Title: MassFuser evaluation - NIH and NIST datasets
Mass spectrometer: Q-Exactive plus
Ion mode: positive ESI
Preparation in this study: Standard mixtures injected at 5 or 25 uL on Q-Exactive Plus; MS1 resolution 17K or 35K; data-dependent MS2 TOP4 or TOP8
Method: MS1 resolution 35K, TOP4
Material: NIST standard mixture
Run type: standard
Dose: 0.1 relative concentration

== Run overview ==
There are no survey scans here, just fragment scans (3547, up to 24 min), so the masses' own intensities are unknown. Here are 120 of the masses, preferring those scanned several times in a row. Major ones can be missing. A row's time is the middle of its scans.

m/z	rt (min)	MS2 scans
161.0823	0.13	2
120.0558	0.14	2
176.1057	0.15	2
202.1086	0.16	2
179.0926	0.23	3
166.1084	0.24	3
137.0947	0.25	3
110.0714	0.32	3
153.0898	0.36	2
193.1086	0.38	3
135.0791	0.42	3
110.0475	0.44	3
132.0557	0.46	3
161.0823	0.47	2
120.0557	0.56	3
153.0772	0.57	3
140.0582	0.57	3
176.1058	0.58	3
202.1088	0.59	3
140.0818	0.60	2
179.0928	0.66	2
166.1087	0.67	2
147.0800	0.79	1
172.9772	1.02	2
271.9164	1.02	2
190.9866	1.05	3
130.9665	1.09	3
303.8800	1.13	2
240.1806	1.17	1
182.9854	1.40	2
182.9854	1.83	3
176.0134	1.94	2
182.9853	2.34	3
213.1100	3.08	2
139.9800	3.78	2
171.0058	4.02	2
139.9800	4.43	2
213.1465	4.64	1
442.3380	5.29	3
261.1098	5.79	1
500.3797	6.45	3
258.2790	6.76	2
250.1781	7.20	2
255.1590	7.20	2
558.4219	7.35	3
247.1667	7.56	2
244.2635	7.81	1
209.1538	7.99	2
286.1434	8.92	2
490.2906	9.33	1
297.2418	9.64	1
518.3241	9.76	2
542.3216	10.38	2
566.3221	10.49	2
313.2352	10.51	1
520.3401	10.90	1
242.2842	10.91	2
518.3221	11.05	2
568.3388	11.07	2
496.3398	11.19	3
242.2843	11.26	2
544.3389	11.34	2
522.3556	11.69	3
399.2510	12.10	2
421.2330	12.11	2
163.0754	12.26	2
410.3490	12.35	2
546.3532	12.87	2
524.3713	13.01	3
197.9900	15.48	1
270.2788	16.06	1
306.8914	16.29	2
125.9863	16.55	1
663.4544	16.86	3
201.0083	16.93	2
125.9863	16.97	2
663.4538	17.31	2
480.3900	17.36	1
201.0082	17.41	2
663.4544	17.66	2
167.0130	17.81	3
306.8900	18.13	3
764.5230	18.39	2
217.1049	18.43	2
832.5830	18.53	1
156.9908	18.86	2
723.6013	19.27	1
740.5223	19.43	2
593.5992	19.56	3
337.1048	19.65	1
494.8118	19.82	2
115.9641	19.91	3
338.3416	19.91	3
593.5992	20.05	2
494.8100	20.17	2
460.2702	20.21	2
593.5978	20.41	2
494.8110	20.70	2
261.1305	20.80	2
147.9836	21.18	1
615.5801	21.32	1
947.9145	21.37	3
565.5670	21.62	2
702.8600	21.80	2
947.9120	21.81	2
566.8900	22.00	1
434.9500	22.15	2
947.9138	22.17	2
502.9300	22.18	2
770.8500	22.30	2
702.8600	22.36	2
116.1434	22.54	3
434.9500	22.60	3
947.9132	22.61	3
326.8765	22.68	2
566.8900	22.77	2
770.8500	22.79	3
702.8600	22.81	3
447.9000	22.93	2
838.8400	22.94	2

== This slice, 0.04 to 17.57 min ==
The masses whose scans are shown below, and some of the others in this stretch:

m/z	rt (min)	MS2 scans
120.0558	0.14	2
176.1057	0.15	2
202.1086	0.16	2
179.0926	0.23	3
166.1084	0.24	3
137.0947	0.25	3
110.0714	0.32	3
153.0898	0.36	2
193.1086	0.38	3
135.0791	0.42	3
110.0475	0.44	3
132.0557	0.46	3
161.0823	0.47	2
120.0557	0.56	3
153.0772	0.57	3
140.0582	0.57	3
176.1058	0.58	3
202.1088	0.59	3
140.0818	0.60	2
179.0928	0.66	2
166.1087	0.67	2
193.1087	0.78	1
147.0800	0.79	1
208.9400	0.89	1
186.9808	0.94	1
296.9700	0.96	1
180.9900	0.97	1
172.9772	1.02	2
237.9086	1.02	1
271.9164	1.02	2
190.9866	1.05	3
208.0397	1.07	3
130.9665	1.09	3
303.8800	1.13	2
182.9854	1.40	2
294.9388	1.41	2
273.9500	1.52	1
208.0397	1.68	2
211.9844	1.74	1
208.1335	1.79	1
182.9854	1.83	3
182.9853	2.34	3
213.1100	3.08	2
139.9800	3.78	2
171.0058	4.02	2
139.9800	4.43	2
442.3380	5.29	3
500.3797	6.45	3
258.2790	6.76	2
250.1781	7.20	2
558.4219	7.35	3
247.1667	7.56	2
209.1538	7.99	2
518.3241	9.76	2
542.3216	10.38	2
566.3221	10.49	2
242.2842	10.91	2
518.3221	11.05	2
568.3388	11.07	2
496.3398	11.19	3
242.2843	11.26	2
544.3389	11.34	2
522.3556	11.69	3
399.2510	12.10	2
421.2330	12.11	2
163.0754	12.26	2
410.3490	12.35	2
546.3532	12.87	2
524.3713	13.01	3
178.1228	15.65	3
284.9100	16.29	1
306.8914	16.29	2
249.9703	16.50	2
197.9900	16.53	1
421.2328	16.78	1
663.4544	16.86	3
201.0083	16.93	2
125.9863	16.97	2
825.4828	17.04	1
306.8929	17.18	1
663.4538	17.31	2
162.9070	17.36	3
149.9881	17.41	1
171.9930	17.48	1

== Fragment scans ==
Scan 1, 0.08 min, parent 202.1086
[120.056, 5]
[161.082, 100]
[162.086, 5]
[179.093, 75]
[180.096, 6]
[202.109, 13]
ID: Composition C10H12N5+; not identified further. This scan alone may not settle the call. Confidence 0.97.
Peak assignments: 120.056: C6H6N3+ (C4H6N2 lost) | 161.082: C8H9N4+ (C2H3N lost) | 202.109: C10H12N5+ (precursor)

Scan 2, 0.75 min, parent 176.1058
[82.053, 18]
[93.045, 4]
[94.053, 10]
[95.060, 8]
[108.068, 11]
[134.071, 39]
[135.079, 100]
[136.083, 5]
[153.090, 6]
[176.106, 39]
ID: No confident formula. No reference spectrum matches.

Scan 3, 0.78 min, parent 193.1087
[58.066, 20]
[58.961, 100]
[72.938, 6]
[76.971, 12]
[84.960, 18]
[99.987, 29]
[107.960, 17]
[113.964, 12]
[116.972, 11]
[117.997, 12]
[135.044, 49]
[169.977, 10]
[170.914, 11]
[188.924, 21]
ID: Composition C9H13N4O+; not identified further. This scan alone may not settle the call. Some main peaks are unassigned, so the spectrum may be mixed.

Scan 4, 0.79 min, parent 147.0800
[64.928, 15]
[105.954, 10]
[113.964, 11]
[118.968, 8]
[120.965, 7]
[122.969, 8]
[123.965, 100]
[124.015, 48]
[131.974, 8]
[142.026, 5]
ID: Tentative composition C10H11O+. The call may need more than this one scan. Some main peaks are unassigned, so the spectrum may be mixed.

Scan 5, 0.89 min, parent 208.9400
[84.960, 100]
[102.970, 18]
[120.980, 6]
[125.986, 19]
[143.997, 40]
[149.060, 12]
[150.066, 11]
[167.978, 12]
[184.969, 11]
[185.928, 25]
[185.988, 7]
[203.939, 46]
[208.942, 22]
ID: Reads as inorganic or metal-containing ion. Confidence 0.80.

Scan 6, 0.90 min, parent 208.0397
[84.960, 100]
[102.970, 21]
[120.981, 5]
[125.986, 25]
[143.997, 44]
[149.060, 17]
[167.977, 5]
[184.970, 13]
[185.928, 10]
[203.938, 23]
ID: Reads as inorganic or metal-containing ion. Confidence 0.80.

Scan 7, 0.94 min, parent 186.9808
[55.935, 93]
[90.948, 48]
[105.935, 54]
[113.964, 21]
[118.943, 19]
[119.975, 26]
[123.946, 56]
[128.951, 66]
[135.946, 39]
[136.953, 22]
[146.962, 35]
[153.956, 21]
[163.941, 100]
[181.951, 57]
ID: Reads as inorganic or metal-containing ion. Confidence 0.80.

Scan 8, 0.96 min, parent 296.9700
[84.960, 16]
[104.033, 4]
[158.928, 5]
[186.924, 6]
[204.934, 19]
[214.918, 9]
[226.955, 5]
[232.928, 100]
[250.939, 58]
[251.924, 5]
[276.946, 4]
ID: Reads as inorganic or metal-containing ion. Confidence 0.80.

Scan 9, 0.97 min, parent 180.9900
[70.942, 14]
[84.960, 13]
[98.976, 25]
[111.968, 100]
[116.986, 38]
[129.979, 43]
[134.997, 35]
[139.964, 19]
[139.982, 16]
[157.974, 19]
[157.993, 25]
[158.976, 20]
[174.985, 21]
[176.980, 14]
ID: Reads as inorganic or metal-containing ion. Confidence 0.80.

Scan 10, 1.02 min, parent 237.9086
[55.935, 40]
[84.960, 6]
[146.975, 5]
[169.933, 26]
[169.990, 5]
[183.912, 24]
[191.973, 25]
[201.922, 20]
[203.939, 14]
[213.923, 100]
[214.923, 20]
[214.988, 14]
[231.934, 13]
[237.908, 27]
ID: Reads as inorganic or metal-containing ion. Confidence 0.80.

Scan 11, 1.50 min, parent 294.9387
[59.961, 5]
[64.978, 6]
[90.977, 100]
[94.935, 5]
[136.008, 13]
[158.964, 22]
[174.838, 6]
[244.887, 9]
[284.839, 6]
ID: Reads as salt cluster ion. Confidence 0.80.

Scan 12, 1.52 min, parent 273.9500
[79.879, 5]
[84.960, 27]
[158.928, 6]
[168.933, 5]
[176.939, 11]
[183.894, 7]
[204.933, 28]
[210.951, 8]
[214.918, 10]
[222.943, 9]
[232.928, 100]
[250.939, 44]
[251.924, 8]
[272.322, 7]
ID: Reads as inorganic or metal-containing ion. Confidence 0.80.

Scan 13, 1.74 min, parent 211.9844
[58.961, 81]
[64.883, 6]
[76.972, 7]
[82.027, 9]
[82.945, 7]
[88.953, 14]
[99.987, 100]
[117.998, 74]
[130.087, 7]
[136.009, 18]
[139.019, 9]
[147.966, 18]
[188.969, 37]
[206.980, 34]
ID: Reads as inorganic or metal-containing ion. Confidence 0.80.

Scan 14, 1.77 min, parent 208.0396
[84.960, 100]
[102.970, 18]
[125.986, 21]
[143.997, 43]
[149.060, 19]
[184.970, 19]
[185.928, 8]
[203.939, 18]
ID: Reads as inorganic or metal-containing ion. Confidence 0.80.

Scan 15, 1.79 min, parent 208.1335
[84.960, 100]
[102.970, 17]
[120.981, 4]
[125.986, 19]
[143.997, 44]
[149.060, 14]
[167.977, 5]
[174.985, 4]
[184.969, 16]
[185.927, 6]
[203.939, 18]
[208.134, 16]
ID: Tentative composition C12H18NO2+. Some main peaks are unassigned, so the spectrum may be mixed.

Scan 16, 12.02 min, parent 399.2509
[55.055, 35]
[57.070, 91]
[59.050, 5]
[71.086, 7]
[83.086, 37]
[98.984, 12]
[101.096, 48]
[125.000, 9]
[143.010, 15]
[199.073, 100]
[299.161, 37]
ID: C18H39O7P, seen as [M+H]+; assigned to Tri(butoxyethyl)phosphate, CCCCOCCOP(=O)(OCCOCCCC)OCCOCCCC. Confidence 0.97. Likely class: Organic phosphoric acids and derivatives.
Peak assignments: 55.055: C4H7+ | 57.070: C4H9+ | 59.050: C3H7O+ | 71.086: C5H11+ | 83.086: C6H11+ | 98.984: H4O4P+ | 101.096: C6H13O+ | 125.000: C2H6O4P+ | 143.010: C2H8O5P+ | 199.073: C6H16O5P+
Ranked candidates for C18H39O7P [M+H]+: Tri(butoxyethyl)phosphate, CCCCOCCOP(=O)(OCCOCCCC)OCCOCCCC (97%) | other (3%)

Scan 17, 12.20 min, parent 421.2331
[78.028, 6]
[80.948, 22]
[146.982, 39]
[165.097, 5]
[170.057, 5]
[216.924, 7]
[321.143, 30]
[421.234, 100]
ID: Comes out with scan 16, and together they fit one molecule, C18H39O7P, as [M+H]+ there and [M+Na]+ here. [M+Na]+ of C18H39O7P; a weak lead is Tri(butoxyethyl)phosphate, CCCCOCCOP(=O)(OCCOCCCC)OCCOCCCC or something close to it. Confidence 0.64.
Peak assignments: 146.982: C2H5NaO4P+ | 170.057: C8H10O4+• | 321.143: C12H27NaO6P+ (C6H12O lost) | 421.234: C18H39NaO7P+ (precursor)
Ranked candidates for C18H39O7P [M+Na]+: Tri(butoxyethyl)phosphate, CCCCOCCOP(=O)(OCCOCCCC)OCCOCCCC (49%) | tris[2-(2-methylpropoxy)ethyl] phosphate, CC(C)COCCOP(=O)(OCCOCC(C)C)OCCOCC(C)C (13%) | other (38%)

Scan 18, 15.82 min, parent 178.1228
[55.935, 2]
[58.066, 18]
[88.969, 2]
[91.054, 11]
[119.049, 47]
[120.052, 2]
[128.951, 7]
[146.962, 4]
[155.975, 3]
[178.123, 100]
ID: [M]+ of C11H16NO, probably trimethyl(phenacyl)azanium, C[N+](C)(C)CC(=O)c1ccccc1. This scan alone may not settle the call. Confidence 0.72.
Peak assignments: 58.066: C3H8N+ dimethyliminium | 91.054: C7H7+ (C4H9NO lost) | 119.049: C8H7O+ (C3H9N lost) | 178.123: C11H16NO+ (precursor)
Ranked candidates for C11H16NO [M]+: trimethyl(phenacyl)azanium, C[N+](C)(C)CC(=O)c1ccccc1 (72%) | other (28%)

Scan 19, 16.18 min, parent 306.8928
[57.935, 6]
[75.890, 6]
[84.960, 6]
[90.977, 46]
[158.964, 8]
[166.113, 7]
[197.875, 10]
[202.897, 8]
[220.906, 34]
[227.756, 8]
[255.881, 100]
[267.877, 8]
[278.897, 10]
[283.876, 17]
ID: Reads as inorganic or metal-containing ion. Confidence 0.80.

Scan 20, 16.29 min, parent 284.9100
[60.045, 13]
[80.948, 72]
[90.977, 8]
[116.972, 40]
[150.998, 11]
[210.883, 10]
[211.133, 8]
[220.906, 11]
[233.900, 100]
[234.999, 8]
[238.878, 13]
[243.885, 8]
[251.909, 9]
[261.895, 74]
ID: Reads as inorganic or metal-containing ion. Confidence 0.80.

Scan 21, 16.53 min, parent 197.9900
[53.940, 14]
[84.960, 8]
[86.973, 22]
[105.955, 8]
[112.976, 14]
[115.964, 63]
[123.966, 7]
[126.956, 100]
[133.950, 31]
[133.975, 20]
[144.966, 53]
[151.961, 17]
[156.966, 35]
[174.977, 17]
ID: Reads as inorganic or metal-containing ion. Confidence 0.80.

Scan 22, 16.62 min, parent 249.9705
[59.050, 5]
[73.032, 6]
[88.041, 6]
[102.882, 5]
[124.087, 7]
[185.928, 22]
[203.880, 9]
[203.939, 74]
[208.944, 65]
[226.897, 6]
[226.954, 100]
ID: Reads as inorganic or metal-containing ion. Confidence 0.80.

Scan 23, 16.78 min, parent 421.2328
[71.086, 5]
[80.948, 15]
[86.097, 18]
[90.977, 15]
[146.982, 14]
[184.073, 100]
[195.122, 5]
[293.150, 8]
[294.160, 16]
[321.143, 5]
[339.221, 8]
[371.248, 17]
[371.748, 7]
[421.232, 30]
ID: No confident formula. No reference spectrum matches.

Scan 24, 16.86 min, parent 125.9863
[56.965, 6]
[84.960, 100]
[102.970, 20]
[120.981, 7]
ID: Reads as calcium adduct ion (CaC3H4NO2+). Confidence 0.65.

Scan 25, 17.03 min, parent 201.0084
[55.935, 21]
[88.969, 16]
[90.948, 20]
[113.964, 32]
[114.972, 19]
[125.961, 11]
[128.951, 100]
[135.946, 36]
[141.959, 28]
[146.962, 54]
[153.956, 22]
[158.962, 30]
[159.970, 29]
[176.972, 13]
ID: Reads as inorganic or metal-containing ion. Confidence 0.80.

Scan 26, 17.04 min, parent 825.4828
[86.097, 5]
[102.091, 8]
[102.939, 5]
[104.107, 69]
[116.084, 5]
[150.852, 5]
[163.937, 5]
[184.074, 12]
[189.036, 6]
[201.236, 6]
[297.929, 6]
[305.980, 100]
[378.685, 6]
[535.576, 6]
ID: Tentative composition C44H76KNaO8P+. This ion alone may not settle the call.

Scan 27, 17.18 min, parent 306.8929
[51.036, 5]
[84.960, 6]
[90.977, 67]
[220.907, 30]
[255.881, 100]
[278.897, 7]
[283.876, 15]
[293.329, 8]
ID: Reads as inorganic or metal-containing ion. Confidence 0.80.

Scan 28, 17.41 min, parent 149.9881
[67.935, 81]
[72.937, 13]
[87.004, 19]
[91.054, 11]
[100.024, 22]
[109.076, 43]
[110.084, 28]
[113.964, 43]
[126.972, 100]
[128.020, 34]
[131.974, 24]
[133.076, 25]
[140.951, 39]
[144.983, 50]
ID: No confident formula. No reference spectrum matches.

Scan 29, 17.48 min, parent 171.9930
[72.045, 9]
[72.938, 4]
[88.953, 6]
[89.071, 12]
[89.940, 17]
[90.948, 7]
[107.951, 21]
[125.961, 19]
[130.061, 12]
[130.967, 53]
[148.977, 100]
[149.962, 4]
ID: Reads as inorganic or metal-containing ion. Confidence 0.80.

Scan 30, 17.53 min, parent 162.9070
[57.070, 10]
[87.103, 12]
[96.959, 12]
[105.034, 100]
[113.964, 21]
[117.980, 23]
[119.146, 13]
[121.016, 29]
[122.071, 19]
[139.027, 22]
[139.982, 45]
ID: No confident formula. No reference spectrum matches.

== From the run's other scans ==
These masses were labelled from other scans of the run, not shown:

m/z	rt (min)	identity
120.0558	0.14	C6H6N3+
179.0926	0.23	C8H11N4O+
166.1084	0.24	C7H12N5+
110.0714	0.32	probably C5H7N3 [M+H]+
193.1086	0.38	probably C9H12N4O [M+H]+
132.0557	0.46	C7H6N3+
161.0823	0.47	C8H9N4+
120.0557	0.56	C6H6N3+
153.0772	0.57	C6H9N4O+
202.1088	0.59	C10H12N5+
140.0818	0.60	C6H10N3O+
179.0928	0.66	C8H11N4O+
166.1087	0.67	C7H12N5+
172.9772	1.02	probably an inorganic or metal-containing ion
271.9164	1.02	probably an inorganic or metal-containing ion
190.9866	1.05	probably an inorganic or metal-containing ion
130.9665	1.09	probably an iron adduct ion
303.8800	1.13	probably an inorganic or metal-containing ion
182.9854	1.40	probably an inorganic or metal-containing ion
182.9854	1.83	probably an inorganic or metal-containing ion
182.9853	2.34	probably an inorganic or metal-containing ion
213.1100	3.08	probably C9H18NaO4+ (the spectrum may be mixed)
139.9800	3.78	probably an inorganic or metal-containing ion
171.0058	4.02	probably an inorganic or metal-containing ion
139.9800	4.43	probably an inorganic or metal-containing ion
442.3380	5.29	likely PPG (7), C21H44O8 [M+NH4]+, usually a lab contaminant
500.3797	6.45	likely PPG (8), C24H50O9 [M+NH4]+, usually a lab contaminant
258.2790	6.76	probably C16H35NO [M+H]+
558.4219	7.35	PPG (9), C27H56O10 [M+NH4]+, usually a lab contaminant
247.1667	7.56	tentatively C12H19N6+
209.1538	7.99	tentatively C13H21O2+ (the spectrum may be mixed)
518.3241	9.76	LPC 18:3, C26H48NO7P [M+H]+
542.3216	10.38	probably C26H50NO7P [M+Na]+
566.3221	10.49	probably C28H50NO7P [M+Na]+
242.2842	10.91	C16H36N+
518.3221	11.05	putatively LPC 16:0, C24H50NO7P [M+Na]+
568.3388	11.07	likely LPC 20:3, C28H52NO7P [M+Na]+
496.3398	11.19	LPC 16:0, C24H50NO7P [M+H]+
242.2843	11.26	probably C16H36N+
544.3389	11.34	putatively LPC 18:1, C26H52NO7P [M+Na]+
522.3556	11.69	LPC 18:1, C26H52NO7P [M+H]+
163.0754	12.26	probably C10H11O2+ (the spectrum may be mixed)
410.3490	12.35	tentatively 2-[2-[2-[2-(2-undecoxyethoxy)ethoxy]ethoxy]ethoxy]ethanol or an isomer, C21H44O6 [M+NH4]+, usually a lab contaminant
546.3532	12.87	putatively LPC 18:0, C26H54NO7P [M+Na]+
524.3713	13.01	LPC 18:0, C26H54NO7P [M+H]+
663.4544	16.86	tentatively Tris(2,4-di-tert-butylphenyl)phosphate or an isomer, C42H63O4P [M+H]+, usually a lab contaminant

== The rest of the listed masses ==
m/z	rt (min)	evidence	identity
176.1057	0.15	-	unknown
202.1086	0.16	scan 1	probably C10H12N5+
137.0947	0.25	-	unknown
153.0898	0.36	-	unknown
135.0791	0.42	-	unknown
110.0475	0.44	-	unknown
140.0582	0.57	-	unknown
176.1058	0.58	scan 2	unknown
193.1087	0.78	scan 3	probably C9H13N4O+ (the spectrum may be mixed)
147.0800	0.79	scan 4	tentatively C10H11O+ (the spectrum may be mixed)
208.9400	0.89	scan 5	probably an inorganic or metal-containing ion
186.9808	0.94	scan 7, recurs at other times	probably an inorganic or metal-containing ion (perhaps background, or a peak's tail)
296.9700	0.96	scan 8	probably an inorganic or metal-containing ion
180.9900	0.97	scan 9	probably an inorganic or metal-containing ion
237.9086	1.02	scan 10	probably an inorganic or metal-containing ion
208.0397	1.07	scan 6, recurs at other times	probably an inorganic or metal-containing ion (perhaps background, or a peak's tail)
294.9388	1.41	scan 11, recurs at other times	probably a salt cluster ion (perhaps background, or a peak's tail)
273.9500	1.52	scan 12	probably an inorganic or metal-containing ion
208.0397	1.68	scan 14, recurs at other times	probably an inorganic or metal-containing ion (perhaps background, or a peak's tail)
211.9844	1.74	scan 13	probably an inorganic or metal-containing ion
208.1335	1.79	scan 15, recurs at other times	tentatively C12H18NO2+ (the spectrum may be mixed) (perhaps background, or a peak's tail)
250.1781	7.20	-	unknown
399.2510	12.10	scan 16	Tri(butoxyethyl)phosphate, C18H39O7P [M+H]+, usually a lab contaminant
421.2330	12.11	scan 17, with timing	probably [M+Na]+ of the molecule that gives 399.2510 (Tri(butoxyethyl)phosphate), usually a lab contaminant
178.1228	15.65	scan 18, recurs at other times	likely trimethyl(phenacyl)azanium, C11H16NO [M]+ (perhaps background, or a peak's tail)
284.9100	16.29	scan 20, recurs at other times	probably an inorganic or metal-containing ion (perhaps background, or a peak's tail)
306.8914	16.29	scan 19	probably an inorganic or metal-containing ion
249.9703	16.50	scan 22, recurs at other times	probably an inorganic or metal-containing ion (perhaps background, or a peak's tail)
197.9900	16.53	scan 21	probably an inorganic or metal-containing ion
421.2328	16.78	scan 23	unknown
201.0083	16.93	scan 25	probably an inorganic or metal-containing ion
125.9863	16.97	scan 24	probably a calcium adduct ion
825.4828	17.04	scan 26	tentatively C44H76KNaO8P+
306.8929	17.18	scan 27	probably an inorganic or metal-containing ion
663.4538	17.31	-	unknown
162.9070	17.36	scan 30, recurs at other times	unknown (perhaps background, or a peak's tail)
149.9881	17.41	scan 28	unknown
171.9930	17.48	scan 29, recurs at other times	probably an inorganic or metal-containing ion (perhaps background, or a peak's tail)

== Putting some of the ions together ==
- At 12.10 min, 2 masses probably come from one molecule, Tri(butoxyethyl)phosphate (C18H39O7P), usually a lab contaminant: 399.2510 [M+H]+ and 421.2330 [M+Na]+.